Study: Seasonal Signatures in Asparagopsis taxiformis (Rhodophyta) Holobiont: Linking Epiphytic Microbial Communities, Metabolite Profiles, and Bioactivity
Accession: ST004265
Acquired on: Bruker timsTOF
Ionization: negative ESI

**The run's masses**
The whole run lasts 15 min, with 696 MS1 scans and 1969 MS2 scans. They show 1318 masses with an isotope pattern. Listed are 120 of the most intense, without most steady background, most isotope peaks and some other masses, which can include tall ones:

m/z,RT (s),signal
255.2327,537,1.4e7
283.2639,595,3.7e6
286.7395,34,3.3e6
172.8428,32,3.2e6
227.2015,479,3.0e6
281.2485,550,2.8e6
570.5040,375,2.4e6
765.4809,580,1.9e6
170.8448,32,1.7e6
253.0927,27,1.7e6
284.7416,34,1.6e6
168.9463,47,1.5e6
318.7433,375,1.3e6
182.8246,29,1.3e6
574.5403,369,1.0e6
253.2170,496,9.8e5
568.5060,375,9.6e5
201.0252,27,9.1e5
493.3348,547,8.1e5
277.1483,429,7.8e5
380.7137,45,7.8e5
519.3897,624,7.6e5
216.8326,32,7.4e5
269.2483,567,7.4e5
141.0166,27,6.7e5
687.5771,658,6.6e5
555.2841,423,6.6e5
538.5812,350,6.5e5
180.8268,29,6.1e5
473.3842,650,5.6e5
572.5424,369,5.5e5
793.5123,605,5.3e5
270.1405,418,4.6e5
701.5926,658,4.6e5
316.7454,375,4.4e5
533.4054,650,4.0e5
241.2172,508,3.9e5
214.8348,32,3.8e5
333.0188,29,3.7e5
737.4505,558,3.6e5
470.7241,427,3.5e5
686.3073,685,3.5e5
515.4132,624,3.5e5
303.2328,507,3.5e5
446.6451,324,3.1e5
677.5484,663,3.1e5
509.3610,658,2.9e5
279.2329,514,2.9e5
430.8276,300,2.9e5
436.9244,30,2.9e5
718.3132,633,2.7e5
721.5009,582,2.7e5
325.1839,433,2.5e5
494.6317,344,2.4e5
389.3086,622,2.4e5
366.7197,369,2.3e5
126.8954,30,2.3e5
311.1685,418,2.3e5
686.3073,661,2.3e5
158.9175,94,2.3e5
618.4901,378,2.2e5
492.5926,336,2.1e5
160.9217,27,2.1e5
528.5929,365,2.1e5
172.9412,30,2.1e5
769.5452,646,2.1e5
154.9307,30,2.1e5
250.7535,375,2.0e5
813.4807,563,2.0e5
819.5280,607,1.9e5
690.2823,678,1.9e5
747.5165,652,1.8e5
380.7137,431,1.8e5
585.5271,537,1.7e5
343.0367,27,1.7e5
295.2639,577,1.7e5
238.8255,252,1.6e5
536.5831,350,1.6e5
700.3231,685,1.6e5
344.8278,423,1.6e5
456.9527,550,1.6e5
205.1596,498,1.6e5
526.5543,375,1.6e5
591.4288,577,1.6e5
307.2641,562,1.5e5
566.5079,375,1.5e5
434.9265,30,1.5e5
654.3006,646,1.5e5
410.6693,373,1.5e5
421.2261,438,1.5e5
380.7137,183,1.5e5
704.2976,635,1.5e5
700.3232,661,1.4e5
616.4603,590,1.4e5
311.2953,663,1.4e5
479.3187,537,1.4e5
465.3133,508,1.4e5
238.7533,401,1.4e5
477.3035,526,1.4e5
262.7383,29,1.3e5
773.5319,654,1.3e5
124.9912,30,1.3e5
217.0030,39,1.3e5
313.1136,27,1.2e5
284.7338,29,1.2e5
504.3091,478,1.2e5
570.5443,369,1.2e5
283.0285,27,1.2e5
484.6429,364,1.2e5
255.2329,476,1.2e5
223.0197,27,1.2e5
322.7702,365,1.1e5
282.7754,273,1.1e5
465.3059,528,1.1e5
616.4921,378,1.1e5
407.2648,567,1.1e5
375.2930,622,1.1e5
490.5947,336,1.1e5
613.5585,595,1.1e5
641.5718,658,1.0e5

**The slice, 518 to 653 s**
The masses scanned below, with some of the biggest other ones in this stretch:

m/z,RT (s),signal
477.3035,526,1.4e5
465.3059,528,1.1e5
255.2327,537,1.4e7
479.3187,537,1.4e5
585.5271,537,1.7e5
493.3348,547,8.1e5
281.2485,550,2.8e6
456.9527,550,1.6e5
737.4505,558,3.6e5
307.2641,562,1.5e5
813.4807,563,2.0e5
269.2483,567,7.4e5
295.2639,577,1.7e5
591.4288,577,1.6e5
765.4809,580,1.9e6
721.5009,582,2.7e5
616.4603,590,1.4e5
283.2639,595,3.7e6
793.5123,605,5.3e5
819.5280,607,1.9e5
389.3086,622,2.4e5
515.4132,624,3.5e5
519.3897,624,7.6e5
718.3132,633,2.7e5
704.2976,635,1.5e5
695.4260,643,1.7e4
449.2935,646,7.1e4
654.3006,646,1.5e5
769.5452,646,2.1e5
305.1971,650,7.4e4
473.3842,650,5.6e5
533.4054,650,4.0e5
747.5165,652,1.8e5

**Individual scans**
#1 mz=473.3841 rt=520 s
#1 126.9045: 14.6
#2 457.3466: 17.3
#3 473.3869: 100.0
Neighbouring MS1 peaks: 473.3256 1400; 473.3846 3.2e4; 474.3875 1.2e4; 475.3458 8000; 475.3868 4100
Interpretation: Tentative composition C27H53O6-. This ion alone may not settle the call.

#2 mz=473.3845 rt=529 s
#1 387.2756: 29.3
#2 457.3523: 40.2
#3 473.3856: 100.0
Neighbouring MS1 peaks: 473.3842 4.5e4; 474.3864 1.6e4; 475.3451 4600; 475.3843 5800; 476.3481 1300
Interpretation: Tentative composition C27H53O6-. This scan alone may not settle the call.

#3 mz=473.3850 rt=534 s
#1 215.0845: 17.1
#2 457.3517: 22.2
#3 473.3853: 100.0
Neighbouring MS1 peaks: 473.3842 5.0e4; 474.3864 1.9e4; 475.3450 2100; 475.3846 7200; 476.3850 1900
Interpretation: Tentative composition C27H53O6-. This scan alone may not settle the call.

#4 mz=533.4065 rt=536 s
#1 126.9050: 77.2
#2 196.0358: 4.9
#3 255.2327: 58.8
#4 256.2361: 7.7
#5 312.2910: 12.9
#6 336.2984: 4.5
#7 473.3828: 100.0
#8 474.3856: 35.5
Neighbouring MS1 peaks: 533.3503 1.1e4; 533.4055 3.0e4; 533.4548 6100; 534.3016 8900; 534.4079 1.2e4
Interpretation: Tentative composition C29H57O8-. This ion alone may not settle the call.

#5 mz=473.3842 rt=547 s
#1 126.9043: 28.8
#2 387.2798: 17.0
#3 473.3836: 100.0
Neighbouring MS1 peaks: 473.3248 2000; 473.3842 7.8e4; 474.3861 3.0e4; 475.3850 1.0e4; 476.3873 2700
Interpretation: Tentative composition C27H53O6-. This ion alone may not settle the call.

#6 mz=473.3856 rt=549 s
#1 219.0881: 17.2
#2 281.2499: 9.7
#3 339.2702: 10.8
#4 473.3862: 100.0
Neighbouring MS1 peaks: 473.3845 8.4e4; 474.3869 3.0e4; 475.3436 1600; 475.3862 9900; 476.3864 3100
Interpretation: Tentative composition C27H53O6-. This ion alone may not settle the call.

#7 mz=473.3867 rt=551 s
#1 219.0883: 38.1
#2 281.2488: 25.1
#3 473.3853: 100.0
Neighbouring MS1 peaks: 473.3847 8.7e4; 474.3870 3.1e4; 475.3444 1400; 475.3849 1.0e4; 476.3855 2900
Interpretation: Tentative composition C27H53O6-. This ion alone may not settle the call.

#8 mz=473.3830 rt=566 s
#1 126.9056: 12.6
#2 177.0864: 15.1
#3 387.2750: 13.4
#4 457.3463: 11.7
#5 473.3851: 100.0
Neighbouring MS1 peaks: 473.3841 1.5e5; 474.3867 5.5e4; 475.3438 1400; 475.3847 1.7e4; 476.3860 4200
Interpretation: Tentative composition C27H53O6-. This ion alone may not settle the call.

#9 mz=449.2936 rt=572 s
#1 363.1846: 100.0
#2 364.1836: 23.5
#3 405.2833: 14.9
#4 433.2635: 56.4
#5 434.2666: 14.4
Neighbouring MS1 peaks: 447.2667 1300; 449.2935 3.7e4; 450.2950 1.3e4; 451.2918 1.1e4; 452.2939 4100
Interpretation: Formula candidates: C26H42ClN2O2- 0.17.

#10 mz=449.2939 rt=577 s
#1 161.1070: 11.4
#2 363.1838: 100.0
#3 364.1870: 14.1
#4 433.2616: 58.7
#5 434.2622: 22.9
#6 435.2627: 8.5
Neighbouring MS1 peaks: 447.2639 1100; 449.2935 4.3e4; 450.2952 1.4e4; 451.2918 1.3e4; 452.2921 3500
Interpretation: Formula candidates: C26H42ClN2O2- 0.13.

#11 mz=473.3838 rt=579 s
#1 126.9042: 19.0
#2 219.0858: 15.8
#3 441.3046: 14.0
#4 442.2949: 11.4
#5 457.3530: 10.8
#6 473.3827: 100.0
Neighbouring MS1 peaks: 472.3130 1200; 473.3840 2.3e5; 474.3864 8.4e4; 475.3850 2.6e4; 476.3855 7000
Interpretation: Tentative composition C27H53O6-. This ion alone may not settle the call.

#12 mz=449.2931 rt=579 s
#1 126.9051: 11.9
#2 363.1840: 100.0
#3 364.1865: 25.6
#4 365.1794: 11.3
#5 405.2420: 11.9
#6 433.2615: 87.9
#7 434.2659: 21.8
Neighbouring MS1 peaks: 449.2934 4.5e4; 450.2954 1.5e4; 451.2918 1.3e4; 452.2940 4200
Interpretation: Formula candidates: C27H37N4O2- 0.24.

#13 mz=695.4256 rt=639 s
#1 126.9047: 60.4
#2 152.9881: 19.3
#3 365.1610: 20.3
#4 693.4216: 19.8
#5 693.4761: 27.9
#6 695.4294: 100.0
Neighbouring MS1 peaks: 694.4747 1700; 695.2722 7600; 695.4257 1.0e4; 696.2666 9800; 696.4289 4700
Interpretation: Tentative composition C40H59N2O8-. This scan alone may not settle the call.

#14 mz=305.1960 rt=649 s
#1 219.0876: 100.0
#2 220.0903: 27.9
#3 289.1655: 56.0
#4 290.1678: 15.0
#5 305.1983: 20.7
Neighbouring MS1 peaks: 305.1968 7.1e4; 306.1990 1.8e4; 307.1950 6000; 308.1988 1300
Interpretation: Tentative composition C15H29O6-. This scan alone may not settle the call.

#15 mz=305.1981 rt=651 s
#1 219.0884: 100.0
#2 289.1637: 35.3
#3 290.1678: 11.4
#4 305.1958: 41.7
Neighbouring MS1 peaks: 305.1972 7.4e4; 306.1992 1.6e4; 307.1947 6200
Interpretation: Tentative composition C15H29O6-. This scan alone may not settle the call.

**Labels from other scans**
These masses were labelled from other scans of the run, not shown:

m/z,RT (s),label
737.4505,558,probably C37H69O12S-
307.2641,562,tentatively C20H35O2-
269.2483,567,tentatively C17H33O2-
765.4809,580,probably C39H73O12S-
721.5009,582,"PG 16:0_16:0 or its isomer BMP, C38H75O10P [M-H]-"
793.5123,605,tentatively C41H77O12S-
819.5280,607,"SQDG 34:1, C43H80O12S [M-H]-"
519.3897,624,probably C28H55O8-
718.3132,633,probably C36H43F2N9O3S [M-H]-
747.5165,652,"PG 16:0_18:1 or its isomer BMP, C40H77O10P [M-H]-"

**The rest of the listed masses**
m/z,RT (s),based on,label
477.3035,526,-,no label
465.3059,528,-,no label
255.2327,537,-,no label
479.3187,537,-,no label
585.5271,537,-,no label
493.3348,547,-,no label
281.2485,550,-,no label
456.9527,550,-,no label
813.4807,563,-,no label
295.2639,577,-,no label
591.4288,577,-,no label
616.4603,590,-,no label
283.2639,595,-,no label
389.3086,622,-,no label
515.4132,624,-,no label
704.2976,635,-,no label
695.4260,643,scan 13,tentatively C40H59N2O8-
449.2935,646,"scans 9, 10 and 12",no label
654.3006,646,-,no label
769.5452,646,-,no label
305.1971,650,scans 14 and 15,tentatively C15H29O6-
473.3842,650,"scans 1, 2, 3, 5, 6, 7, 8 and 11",tentatively C27H53O6-
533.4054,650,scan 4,tentatively C29H57O8-